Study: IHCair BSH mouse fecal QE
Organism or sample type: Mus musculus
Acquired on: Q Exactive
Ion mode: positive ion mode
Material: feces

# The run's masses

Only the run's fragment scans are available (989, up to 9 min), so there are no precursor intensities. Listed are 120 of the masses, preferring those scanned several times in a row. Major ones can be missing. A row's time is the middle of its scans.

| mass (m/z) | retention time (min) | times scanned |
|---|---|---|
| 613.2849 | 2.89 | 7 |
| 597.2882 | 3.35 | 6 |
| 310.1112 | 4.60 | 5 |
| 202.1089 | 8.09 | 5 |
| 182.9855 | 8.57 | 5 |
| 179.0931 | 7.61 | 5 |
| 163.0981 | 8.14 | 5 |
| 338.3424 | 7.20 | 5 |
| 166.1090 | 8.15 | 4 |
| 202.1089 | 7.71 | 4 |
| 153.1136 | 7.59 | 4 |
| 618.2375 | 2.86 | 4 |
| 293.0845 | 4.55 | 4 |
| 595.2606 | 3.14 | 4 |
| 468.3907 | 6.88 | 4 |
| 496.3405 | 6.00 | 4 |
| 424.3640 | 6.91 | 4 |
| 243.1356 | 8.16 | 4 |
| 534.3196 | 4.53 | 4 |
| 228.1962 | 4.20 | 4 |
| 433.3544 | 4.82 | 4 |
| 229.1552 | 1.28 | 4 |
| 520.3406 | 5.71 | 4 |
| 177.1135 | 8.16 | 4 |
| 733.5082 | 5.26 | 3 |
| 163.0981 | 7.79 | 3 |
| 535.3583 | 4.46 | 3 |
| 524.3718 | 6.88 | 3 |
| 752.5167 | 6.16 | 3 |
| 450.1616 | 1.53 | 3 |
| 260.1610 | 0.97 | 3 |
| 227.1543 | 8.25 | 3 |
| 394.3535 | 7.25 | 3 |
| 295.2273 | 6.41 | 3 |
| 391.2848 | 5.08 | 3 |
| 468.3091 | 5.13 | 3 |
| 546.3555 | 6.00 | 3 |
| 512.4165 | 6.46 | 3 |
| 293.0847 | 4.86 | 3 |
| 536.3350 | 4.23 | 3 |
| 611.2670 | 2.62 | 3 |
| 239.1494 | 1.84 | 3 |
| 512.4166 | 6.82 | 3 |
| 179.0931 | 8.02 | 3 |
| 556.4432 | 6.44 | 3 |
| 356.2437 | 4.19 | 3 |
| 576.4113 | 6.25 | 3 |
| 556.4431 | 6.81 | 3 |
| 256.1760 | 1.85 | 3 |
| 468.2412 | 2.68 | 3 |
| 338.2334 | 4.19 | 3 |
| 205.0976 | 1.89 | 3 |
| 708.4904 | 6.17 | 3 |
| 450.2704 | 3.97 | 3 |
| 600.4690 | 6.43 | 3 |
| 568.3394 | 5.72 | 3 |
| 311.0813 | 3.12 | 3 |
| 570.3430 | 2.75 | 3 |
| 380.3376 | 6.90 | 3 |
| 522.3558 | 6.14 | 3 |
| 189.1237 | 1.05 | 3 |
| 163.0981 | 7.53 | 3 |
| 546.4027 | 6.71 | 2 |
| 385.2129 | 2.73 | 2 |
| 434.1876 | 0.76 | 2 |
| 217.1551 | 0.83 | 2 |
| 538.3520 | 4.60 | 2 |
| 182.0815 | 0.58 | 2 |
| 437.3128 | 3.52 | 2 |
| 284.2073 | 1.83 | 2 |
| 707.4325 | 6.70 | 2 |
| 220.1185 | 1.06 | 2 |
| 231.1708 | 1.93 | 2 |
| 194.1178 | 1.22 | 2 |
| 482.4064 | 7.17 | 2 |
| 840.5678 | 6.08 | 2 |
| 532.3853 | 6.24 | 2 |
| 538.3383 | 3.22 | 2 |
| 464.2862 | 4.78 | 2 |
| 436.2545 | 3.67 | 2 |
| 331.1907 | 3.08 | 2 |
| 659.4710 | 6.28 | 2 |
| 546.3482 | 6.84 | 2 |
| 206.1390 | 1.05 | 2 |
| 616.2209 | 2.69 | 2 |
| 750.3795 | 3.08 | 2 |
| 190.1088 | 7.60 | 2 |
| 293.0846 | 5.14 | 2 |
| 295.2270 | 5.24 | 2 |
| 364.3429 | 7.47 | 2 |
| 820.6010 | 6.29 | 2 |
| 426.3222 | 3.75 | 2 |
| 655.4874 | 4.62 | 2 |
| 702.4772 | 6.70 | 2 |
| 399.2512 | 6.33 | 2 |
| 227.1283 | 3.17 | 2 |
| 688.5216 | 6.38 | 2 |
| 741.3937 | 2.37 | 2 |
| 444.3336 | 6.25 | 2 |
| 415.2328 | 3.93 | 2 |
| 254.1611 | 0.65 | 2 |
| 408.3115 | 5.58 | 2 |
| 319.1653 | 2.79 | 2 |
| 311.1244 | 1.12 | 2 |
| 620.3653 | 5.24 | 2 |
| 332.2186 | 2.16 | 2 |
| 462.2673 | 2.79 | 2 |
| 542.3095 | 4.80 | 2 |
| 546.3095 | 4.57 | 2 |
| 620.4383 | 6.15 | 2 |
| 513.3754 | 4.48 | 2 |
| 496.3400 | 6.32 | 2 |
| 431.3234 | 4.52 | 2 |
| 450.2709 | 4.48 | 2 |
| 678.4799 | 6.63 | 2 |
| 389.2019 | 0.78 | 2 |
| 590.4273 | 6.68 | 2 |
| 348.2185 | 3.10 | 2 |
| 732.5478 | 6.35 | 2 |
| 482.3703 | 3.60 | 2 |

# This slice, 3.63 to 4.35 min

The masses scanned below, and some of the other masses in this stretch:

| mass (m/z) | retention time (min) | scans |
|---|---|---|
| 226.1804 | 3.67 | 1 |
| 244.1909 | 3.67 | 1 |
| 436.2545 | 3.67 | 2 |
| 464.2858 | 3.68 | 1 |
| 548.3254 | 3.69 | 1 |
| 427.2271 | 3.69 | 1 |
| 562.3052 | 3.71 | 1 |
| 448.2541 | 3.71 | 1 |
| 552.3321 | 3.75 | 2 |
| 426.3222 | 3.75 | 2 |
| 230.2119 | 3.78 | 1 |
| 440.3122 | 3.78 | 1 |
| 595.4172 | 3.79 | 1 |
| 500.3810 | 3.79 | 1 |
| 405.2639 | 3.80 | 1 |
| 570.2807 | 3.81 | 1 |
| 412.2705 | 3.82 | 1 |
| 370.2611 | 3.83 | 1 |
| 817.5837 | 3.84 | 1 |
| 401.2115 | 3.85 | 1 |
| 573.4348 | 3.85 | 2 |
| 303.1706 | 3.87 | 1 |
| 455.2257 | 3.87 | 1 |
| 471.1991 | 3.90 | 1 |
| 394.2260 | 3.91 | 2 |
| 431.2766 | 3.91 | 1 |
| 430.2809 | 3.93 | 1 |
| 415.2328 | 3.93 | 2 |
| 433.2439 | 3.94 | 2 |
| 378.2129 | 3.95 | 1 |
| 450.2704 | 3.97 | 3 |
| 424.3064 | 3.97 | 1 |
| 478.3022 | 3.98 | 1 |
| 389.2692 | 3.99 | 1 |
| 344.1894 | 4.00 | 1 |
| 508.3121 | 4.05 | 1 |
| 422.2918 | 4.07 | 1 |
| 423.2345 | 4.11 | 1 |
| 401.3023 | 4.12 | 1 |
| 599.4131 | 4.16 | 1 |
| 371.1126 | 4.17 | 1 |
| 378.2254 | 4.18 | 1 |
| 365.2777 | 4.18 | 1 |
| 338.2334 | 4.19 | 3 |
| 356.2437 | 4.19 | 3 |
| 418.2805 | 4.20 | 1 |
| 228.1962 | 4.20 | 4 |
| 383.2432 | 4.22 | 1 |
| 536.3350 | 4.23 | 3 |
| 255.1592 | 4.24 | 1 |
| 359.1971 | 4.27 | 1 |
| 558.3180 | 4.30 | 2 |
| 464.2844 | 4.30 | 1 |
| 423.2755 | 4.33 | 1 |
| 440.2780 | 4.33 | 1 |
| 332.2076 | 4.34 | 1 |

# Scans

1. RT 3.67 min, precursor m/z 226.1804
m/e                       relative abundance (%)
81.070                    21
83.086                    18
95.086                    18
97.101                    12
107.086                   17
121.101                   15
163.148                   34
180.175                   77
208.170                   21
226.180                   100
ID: Level 3: related to the [M+H-H2O]+ ion of Brassylic acid, O=C(O)CCCCCCCCCCCC(=O)O, with +HN -O (-0.9840 Da). 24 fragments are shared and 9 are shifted. That gives C13H24NO2+. Likely change: O replaced by NH (such as acid to amide). The scaffold is a hypothesis.
Annotated peaks: 81.070: C6H9+; 83.086: C6H11+; 95.086: C7H11+; 97.101: C7H13+; 107.086: C8H11+; 121.101: C9H13+; 163.148: C12H19+ (loss of CH5NO2); 180.175: C12H22N+ (loss of CH2O2); 208.170: C13H22NO+ (loss of H2O); 226.180: C13H24NO2+ precursor

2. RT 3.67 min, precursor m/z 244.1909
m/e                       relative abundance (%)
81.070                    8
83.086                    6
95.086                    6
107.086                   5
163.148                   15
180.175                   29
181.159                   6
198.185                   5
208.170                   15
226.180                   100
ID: C13H26NO3+; most likely C13H25NO3 as [M+H]+. No structure assigned.
Annotated peaks: 81.070: C6H9+; 83.086: C6H11+; 95.086: C7H11+; 107.086: C8H11+; 163.148: C12H19+; 180.175: C12H22N+ (loss of CH2O2 + H2O); 181.159: C12H21O+ (loss of CH5NO2); 198.185: C12H24NO+ (loss of CH2O2); 208.170: C13H22NO+ (loss of 2 H2O); 226.180: C13H24NO2+ (loss of H2O)
Ranked candidates for C13H25NO3 [M+H]+: 13-amino-13-oxotridecanoic acid, NC(=O)CCCCCCCCCCCC(=O)O (in silico) 21%; none of these 79%

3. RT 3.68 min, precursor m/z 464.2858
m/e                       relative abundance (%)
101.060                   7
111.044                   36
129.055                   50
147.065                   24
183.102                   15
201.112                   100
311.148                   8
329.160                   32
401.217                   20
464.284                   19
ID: C22H42NO9+; most likely C22H38O9 as [M+NH4]+. No structure assigned.
Annotated peaks: 101.060: C5H9O2+; 111.044: C6H7O2+; 129.055: C6H9O3+; 147.065: C6H11O4+; 183.102: C10H15O3+; 201.112: C10H17O4+; 401.217: C20H33O8+; 464.284: C22H42NO9+ precursor

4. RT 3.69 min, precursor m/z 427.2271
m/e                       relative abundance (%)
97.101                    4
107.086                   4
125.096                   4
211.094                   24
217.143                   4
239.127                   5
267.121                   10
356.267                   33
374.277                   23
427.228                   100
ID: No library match. No formula scored well. Low-mass fragments fit 125.096 C8H13O+, 107.086 C8H11+, 97.101 C7H13+.

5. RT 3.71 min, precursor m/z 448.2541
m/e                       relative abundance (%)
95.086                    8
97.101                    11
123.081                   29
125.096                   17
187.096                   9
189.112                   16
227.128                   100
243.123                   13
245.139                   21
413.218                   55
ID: Tentative composition C21H38NO9+.
Annotated peaks: 95.086: C7H11+; 97.101: C7H13+; 123.081: C8H11O+; 125.096: C8H13O+; 187.096: C9H15O4+; 189.112: C9H17O4+; 227.128: C12H19O4+; 243.123: C12H19O5+; 245.139: C12H21O5+; 413.218: C21H33O8+ (loss of H2O + NH3)

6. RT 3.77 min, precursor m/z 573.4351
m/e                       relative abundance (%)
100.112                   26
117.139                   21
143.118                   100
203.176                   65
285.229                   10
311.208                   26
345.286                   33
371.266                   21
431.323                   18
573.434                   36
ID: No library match. No formula scored well. Low-mass fragments fit 143.118 C7H15N2O+, 117.139 C6H17N2+, 100.112 C6H14N+.

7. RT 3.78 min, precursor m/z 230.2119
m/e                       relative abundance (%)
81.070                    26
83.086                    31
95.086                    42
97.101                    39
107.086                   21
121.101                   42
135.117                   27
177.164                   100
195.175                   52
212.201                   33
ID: The ion is C13H28NO2+. Class: Fatty Acyls.
Annotated peaks: 81.070: C6H9+; 83.086: C6H11+; 95.086: C7H11+; 97.101: C7H13+; 107.086: C8H11+; 121.101: C9H13+; 135.117: C10H15+; 177.164: C13H21+ (loss of 2 H2O + NH3); 195.175: C13H23O+ (loss of H2O + NH3); 212.201: C13H26NO+ (loss of H2O)

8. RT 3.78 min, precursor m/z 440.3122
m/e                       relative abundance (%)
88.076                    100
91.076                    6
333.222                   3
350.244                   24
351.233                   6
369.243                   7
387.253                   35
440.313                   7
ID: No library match. Candidate ion formulas, none certain: C23H42N3O5+ 0.40. Low-mass fragments fit 91.076 C4H11O2+, 88.076 C4H10NO+.

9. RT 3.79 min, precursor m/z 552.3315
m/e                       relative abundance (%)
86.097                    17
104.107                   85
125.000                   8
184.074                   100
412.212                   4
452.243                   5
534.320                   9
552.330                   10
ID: Tentatively the lipid LPC 18:2;O2 (C26H50NO9P, [M+H]+).
Annotated peaks: 86.097: C5H12N+; 104.107: C5H14NO+; 125.000: C2H6O4P+; 184.074: C5H15NO4P+; 452.243: C20H39NO8P+; 534.320: C26H49NO8P+ (loss of H2O); 552.330: C26H51NO9P+ precursor

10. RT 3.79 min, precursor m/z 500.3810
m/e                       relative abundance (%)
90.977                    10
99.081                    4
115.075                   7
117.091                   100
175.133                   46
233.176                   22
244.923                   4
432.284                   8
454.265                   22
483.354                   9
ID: [M+NH4]+ of C24H50O9, probably PPG (8), CC(O)COC(C)COC(C)COC(C)COC(C)COC(C)COC(C)COC(C)CO.
Annotated peaks: 115.075: C6H11O2+; 117.091: C6H13O2+; 175.133: C9H19O3+; 233.176: C12H25O4+; 483.354: C24H51O9+ (loss of NH3)
Ranked candidates for C24H50O9 [M+NH4]+: PPG (8), CC(O)COC(C)COC(C)COC(C)COC(C)COC(C)COC(C)COC(C)CO 74%; OCCCOCCCOCCCOCCCOCCCOCCCOCCCOCCCO 5%; CC(O)COC(C)COC(C)COC(C)COCC(C)OCC(C)OCC(C)OCC(C)O 4%; none of these 17%

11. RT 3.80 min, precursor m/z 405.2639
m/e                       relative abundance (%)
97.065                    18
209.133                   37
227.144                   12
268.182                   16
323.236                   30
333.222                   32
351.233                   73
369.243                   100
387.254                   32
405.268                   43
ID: Tentatively 7alpha,12alpha-dihydroxy-3-oxochol-4-en-24-oate, CC(CCC(=O)O)C1CCC2C3C(O)CC4=CC(=O)CCC4(C)C3CC(O)C12C or a related isomer (C24H36O5, [M+H]+).
Annotated peaks: 97.065: C6H9O+; 209.133: C16H17+; 227.144: C16H19O+; 268.182: C19H24O+•; 323.236: C23H31O+; 333.222: C24H29O+; 351.233: C24H31O2+ (loss of 3 H2O); 369.243: C24H33O3+ (loss of 2 H2O); 387.254: C24H35O4+ (loss of H2O); 405.268: C24H37O5+ precursor
Ranked candidates for C24H36O5 [M+H]+: 7alpha,12alpha-dihydroxy-3-oxochol-4-en-24-oate, CC(CCC(=O)O)C1CCC2C3C(O)CC4=CC(=O)CCC4(C)C3CC(O)C12C 36%; 3alpha,12alpha-Dihydroxy-6-oxo-5beta-chol-7-en-24-oic Acid, CC(CCC(=O)O)C1CCC2C3=CC(=O)C4CC(O)CCC4(C)C3CC(O)C21C 12%; none of these 52%

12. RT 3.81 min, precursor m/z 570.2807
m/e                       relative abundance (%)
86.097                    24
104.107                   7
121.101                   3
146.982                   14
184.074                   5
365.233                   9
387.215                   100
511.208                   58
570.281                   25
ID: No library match. Candidate ion formulas, none certain: C26H46NNaO9P+ 0.52. If right, neutral C26H46NO9P, [M+Na]+. Assuming C26H46NNaO9P+: fragment formulas: 511.208 C23H37NaO9P+, 365.233 C21H33O5+, 146.982 C2H5NaO4P+, 104.107 C5H14NO+, 86.097 C5H12N+. Mass differences fit C3H9N to 511.208.

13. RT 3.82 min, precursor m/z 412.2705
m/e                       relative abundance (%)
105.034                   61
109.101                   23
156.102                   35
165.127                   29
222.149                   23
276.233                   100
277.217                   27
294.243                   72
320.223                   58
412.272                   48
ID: Tentative composition C22H38NO6+.
Annotated peaks: 105.034: C7H5O+; 109.101: C8H13+; 156.102: C8H14NO2+; 165.127: C11H17O+; 222.149: C13H20NO2+; 276.233: C18H30NO+; 277.217: C18H29O2+; 294.243: C18H32NO2+; 320.223: C19H30NO3+ (loss of C3H8O3); 412.272: C22H38NO6+ precursor

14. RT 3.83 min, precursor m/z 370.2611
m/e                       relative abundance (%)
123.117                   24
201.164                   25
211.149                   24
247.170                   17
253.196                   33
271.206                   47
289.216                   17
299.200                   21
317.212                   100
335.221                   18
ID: C20H36NO5+; most likely C20H32O5 as [M+NH4]+. No structure assigned.
Annotated peaks: 123.117: C9H15+; 201.164: C15H21+; 253.196: C19H25+; 271.206: C19H27O+; 289.216: C19H29O2+; 299.200: C20H27O2+; 317.212: C20H29O3+ (loss of 2 H2O + NH3); 335.221: C20H31O4+ (loss of H2O + NH3)

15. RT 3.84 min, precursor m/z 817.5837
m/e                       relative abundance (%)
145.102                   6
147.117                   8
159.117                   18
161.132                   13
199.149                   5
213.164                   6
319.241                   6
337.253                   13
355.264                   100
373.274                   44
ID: The ion is C48H81O10+.
Annotated peaks: 145.102: C11H13+; 147.117: C11H15+; 159.117: C12H15+; 161.132: C12H17+; 199.149: C15H19+; 213.164: C16H21+; 337.253: C24H33O+; 355.264: C24H35O2+; 373.274: C24H37O3+

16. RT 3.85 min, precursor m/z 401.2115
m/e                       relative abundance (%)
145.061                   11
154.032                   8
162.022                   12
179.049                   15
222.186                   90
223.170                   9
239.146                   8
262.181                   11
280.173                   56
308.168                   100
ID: C19H33N2O5S+; most likely C19H32N2O5S as [M+H]+. No structure assigned. Class: Carboxylic acids and derivatives.
Annotated peaks: 145.061: C5H9N2O3+; 154.032: C7H8NOS+; 162.022: C5H8NO3S+; 222.186: C14H24NO+; 223.170: C14H23O2+; 239.146: C14H23OS+; 262.181: C16H24NO2+; 280.173: C16H26NOS+; 308.168: C17H26NO2S+ (loss of C2H7NO3)

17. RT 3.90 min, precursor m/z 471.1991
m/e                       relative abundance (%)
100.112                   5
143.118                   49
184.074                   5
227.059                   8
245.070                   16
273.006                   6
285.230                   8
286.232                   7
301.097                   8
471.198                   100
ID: Tentative composition C21H36KO9+. This ion alone may not settle the call.

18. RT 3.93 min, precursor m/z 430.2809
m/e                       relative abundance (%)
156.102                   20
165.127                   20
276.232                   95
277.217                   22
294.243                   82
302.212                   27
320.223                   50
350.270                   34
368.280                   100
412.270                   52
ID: C22H40NO7+; most likely C22H39NO7 as [M+H]+. No structure assigned.
Annotated peaks: 156.102: C8H14NO2+; 165.127: C11H17O+; 276.232: C18H30NO+; 277.217: C18H29O2+; 294.243: C18H32NO2+; 302.212: C19H28NO2+; 320.223: C19H30NO3+; 350.270: C21H36NO3+ (loss of CH4O4); 368.280: C21H38NO4+ (loss of CH2O3); 412.270: C22H38NO6+ (loss of H2O)

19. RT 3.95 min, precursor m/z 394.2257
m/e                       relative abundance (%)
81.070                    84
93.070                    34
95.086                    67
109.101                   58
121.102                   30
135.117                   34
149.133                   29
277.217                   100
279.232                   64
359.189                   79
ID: C18H36NO6S+; most likely C18H32O6S as [M+NH4]+. No structure assigned.
Annotated peaks: 81.070: C6H9+; 93.070: C7H9+; 95.086: C7H11+; 109.101: C8H13+; 121.102: C9H13+; 135.117: C10H15+; 149.133: C11H17+; 359.189: C18H31O5S+ (loss of H2O + NH3)

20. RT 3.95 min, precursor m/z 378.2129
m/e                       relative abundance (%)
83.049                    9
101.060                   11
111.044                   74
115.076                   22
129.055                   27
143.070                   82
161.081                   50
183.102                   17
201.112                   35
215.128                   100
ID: C17H32NO8+; most likely C17H28O8 as [M+NH4]+. No structure assigned.
Annotated peaks: 83.049: C5H7O+; 101.060: C5H9O2+; 111.044: C6H7O2+; 115.076: C6H11O2+; 129.055: C6H9O3+; 143.070: C7H11O3+; 161.081: C7H13O4+; 183.102: C10H15O3+; 201.112: C10H17O4+; 215.128: C11H19O4+
Ranked candidates for C17H28O8 [M+NH4]+: COC(=O)CCCCC(=O)OCCCCOC(=O)CCCCC(=O)O (in silico) 7%; O=C(O)CCCCCC(=O)OCCCCOC(=O)CCCCC(=O)O (in silico) 4%; none of these 89%

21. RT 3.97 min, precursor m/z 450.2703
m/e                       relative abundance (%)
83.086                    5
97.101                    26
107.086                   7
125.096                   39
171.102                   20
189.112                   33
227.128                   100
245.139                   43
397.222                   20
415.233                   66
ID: Tentative composition C21H40NO9+.
Annotated peaks: 83.086: C6H11+; 97.101: C7H13+; 107.086: C8H11+; 125.096: C8H13O+; 171.102: C9H15O3+; 189.112: C9H17O4+; 227.128: C12H19O4+; 245.139: C12H21O5+; 397.222: C21H33O7+ (loss of 2 H2O + NH3); 415.233: C21H35O8+ (loss of H2O + NH3)

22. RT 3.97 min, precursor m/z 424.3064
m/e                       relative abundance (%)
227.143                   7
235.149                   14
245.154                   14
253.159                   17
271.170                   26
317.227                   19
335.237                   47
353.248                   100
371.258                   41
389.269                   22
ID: [M+NH4]+ of C24H38O5; best candidate, uncertain: 7-Ketodeoxycholic acid, CC(CCC(=O)O)C1CCC2C3C(=O)CC4CC(O)CCC4(C)C3CC(O)C12C.
Annotated peaks: 227.143: C16H19O+; 335.237: C24H31O+; 353.248: C24H33O2+; 371.258: C24H35O3+ (loss of 2 H2O + NH3); 389.269: C24H37O4+ (loss of H2O + NH3)
Ranked candidates for C24H38O5 [M+NH4]+: 7-Ketodeoxycholic acid, CC(CCC(=O)O)C1CCC2C3C(=O)CC4CC(O)CCC4(C)C3CC(O)C12C 66%; none of these 34%

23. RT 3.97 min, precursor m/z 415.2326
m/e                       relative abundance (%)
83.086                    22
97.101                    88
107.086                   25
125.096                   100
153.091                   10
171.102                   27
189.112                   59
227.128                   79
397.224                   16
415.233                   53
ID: The ion is C21H35O8+.
Annotated peaks: 83.086: C6H11+; 97.101: C7H13+; 107.086: C8H11+; 125.096: C8H13O+; 153.091: C9H13O2+; 171.102: C9H15O3+; 189.112: C9H17O4+; 227.128: C12H19O4+; 397.224: C21H33O7+ (loss of H2O); 415.233: C21H35O8+ precursor

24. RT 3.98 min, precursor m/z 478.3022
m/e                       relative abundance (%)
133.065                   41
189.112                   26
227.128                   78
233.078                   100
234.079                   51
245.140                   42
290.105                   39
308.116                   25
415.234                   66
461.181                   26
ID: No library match. No formula scored well.

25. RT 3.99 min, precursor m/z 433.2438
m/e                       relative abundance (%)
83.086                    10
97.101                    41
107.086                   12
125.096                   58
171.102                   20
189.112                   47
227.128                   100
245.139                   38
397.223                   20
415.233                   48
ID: Reads as magnesium adduct ion (MgC18H39N3O5S+).

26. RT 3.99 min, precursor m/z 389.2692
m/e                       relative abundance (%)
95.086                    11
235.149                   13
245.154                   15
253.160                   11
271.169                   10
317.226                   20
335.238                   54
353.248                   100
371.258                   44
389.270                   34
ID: Elutes with scan 22, and the two masses fit one molecule, C24H38O5, as [M+NH4]+ there and [M+H-H2O]+ here. That would make the ion C24H37O4+.
Annotated peaks: 95.086: C7H11+; 245.154: C16H21O2+; 271.169: C18H23O2+; 317.226: C24H29+; 335.238: C24H31O+ (loss of 3 H2O); 353.248: C24H33O2+ (loss of 2 H2O); 371.258: C24H35O3+ (loss of H2O); 389.270: C24H37O4+ precursor

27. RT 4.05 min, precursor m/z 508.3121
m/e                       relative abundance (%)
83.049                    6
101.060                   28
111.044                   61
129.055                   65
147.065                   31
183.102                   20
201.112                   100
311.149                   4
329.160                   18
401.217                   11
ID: [M+NH4]+ of C24H42O10, probably O=C(CCCCC(=O)OCCCCOC(=O)CCCCC(=O)OCCCCO)OCCCCO.
Annotated peaks: 83.049: C5H7O+; 101.060: C5H9O2+; 111.044: C6H7O2+; 129.055: C6H9O3+; 147.065: C6H11O4+; 183.102: C10H15O3+; 201.112: C10H17O4+ (piece *C(=O)CCCCC(=O)OCCCCO)
Ranked candidates for C24H42O10 [M+NH4]+: O=C(CCCCC(=O)OCCCCOC(=O)CCCCC(=O)OCCCCO)OCCCCO 78%; none of these 22%

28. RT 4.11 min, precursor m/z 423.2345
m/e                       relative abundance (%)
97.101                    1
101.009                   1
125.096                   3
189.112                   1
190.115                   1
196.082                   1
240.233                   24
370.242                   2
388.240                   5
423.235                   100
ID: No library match. No formula scored well. Low-mass fragments fit 125.096 C8H13O+, 97.101 C7H13+.

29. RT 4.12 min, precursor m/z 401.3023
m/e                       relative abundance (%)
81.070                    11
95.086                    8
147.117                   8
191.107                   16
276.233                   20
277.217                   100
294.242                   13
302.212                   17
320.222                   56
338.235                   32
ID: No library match. No formula scored well. Low-mass fragments fit 147.117 C11H15+, 95.086 C7H11+, 81.070 C6H9+.

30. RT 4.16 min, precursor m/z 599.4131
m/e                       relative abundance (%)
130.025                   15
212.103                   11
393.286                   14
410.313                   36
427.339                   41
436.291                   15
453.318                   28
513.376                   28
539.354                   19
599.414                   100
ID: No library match. No formula scored well.

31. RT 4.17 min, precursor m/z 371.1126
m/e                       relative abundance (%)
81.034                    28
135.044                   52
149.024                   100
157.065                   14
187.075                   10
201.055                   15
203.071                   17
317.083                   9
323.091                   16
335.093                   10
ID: C20H19O7+; most likely C20H18O7 as [M+H]+. No structure assigned.
Annotated peaks: 81.034: C5H5O+; 135.044: C8H7O2+; 149.024: C8H5O3+; 157.065: C11H9O+; 187.075: C12H11O2+; 201.055: C12H9O3+; 203.071: C12H11O3+; 323.091: C19H15O5+ (loss of CH4O2)
Ranked candidates for C20H18O7 [M+H]+: Sesaminone, O=C(c1ccc2c(c1)OCO2)C1COC(c2ccc3c(c2)OCO3)C1CO 15%; 4-Hydroxysesamin, OC1OC(c2ccc3c(c2)OCO3)C2COC(c3ccc4c(c3)OCO4)C12 9%; paulownin, OC12COC(c3ccc4c(c3)OCO4)C1COC2c1ccc2c(c1)OCO2 7%; OC1OCC2C(c3ccc4c(c3)OCO4)OC(c3ccc4c(c3)OCO4)C12 3%; OC1(c2ccc3c(c2)OCO3)OCC2C(c3ccc4c(c3)OCO4)OCC21 (in silico) 3%; none of these 63%

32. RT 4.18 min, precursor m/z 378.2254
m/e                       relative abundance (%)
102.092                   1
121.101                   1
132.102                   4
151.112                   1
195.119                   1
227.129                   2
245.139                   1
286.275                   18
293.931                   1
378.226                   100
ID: The ion is C19H33NNaO5+. This ion alone may not settle the call.

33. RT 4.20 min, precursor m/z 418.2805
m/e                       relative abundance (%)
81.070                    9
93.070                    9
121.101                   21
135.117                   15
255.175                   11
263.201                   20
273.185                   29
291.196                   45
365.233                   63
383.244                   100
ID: Tentatively the lipid MG 18:3;O3 (C21H36O7, [M+NH4]+).
Annotated peaks: 81.070: C6H9+; 93.070: C7H9+; 121.101: C9H13+; 135.117: C10H15+; 255.175: C18H23O+; 273.185: C18H25O2+; 291.196: C18H27O3+; 365.233: C21H33O5+ (loss of 2 H2O + NH3); 383.244: C21H35O6+ (loss of H2O + NH3)

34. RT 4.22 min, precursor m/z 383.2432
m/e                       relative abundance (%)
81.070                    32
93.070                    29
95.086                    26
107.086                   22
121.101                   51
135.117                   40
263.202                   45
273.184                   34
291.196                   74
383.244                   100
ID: Appears at about the same time as scan 33, and together they fit one molecule, C21H36O7, as [M+NH4]+ there and [M+H-H2O]+ here. The ion is then C21H35O6+.
Annotated peaks: 81.070: C6H9+; 93.070: C7H9+; 95.086: C7H11+; 107.086: C8H11+; 121.101: C9H13+; 135.117: C10H15+; 263.202: C17H27O2+; 273.184: C18H25O2+; 291.196: C18H27O3+ (loss of C3H8O3); 383.244: C21H35O6+ precursor

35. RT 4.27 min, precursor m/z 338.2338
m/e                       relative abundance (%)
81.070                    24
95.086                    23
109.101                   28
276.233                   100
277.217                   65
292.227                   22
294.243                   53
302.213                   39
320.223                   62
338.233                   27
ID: The ion is C19H32NO4+.
Annotated peaks: 81.070: C6H9+; 95.086: C7H11+; 109.101: C8H13+; 276.233: C18H30NO+ (loss of CH2O3); 277.217: C18H29O2+ (loss of CH3NO2); 292.227: C18H30NO2+ (loss of CH2O2); 294.243: C18H32NO2+ (loss of CO2); 302.213: C19H28NO2+ (loss of 2 H2O); 320.223: C19H30NO3+ (loss of H2O); 338.233: C19H32NO4+ precursor

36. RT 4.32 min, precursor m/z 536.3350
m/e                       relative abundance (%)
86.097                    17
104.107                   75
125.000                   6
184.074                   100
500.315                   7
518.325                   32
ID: Tentatively the lipid LPC 18:2;O (C26H50NO8P, [M+H]+).
Annotated peaks: 86.097: C5H12N+; 104.107: C5H14NO+; 125.000: C2H6O4P+; 184.074: C5H15NO4P+; 500.315: C26H47NO6P+ (loss of 2 H2O); 518.325: C26H49NO7P+ (loss of H2O)

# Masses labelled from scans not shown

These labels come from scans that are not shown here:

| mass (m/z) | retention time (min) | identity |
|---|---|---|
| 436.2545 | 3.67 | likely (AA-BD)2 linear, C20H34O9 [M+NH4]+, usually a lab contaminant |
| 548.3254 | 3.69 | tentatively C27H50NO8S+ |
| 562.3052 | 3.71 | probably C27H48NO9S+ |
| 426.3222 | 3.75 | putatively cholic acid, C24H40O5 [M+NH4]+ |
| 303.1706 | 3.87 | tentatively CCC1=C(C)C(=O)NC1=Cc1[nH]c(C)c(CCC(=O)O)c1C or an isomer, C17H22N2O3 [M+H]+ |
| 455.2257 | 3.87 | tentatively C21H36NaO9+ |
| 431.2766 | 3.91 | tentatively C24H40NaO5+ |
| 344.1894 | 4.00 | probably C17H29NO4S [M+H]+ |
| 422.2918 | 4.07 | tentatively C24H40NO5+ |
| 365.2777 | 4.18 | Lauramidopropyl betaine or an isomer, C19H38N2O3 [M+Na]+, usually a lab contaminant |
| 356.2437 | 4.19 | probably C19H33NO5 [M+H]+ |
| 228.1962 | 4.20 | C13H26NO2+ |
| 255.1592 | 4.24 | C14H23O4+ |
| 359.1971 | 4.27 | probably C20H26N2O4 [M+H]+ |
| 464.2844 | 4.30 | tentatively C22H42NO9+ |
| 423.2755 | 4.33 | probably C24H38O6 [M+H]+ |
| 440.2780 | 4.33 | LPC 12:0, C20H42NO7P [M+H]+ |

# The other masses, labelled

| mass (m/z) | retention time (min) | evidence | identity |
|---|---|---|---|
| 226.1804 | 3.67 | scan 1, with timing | probably [M+H-H2O]+ of the molecule that gives 244.1909 (C13H25NO3) |
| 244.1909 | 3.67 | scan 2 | probably C13H25NO3 [M+H]+ |
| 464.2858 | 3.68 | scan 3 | probably C22H38O9 [M+NH4]+ |
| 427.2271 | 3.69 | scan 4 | not assigned |
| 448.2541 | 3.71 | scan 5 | tentatively C21H38NO9+ |
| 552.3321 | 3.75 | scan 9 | tentatively LPC 18:2;O2, C26H50NO9P [M+H]+ |
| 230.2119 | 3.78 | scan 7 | C13H28NO2+ |
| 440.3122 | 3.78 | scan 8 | not assigned |
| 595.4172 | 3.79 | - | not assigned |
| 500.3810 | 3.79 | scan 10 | likely PPG (8), C24H50O9 [M+NH4]+, usually a lab contaminant |
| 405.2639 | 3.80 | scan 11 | tentatively 7alpha,12alpha-dihydroxy-3-oxochol-4-en-24-oate or an isomer, C24H36O5 [M+H]+ |
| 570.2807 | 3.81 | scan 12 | not assigned |
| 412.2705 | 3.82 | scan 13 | tentatively C22H38NO6+ |
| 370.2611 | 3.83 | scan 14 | probably C20H32O5 [M+NH4]+ |
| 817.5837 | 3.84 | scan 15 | C48H81O10+ |
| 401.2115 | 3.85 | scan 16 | probably C19H32N2O5S [M+H]+ |
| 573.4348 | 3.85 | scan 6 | not assigned |
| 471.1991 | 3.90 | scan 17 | tentatively C21H36KO9+ |
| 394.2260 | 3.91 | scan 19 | probably C18H32O6S [M+NH4]+ |
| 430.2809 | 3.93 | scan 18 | probably C22H39NO7 [M+H]+ |
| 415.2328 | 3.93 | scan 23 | C21H35O8+ |
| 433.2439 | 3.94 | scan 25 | probably a magnesium adduct ion |
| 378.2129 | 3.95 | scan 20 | probably C17H28O8 [M+NH4]+ |
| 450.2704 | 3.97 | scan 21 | tentatively C21H40NO9+ |
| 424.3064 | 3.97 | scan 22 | tentatively 7-Ketodeoxycholic acid, C24H38O5 [M+NH4]+ |
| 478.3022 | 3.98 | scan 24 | not assigned |
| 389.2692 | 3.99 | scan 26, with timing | probably [M+H-H2O]+ of the molecule that gives 424.3064 (tentatively 7-Ketodeoxycholic acid) |
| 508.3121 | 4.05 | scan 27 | likely O=C(CCCCC(=O)OCCCCOC(=O)CCCCC(=O)OCCCCO)OCCCCO, C24H42O10 [M+NH4]+, usually a lab contaminant |
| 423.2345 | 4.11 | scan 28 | not assigned |
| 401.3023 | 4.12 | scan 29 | not assigned |
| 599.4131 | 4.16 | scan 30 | not assigned |
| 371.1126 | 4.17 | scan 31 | probably C20H18O7 [M+H]+ |
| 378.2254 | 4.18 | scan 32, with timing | probably [M+Na]+ of the molecule that gives 356.2437 (C19H33NO5) |
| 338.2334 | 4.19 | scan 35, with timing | probably [M+H-H2O]+ of the molecule that gives 356.2437 (C19H33NO5) |
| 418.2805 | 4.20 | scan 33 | tentatively MG 18:3;O3, C21H36O7 [M+NH4]+ |
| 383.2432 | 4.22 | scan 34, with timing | probably [M+H-H2O]+ of the molecule that gives 418.2805 (tentatively MG 18:3;O3) |
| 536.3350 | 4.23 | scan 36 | tentatively LPC 18:2;O, C26H50NO8P [M+H]+ |
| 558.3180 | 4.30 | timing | probably [M+Na]+ of the molecule that gives 536.3350 (tentatively LPC 18:2;O) |
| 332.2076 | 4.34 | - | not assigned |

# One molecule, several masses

- At 3.67 min, 2 masses probably come from one molecule, C13H25NO3: 244.1909 [M+H]+ and 226.1804 [M+H-H2O]+.
- At 3.97 min, 2 masses probably come from one molecule, tentatively 7-Ketodeoxycholic acid (C24H38O5): 424.3064 [M+NH4]+ and 389.2692 [M+H-H2O]+.
- At 4.19 min, 3 masses probably come from one molecule, C19H33NO5: 356.2437 [M+H]+, 378.2254 [M+Na]+ and 338.2334 [M+H-H2O]+.
- At 4.20 min, 2 masses probably come from one molecule, tentatively MG 18:3;O3 (C21H36O7): 418.2805 [M+NH4]+ and 383.2432 [M+H-H2O]+.
- At 4.23 min, 2 masses probably come from one molecule, tentatively LPC 18:2;O (C26H50NO8P): 536.3350 [M+H]+ and 558.3180 [M+Na]+.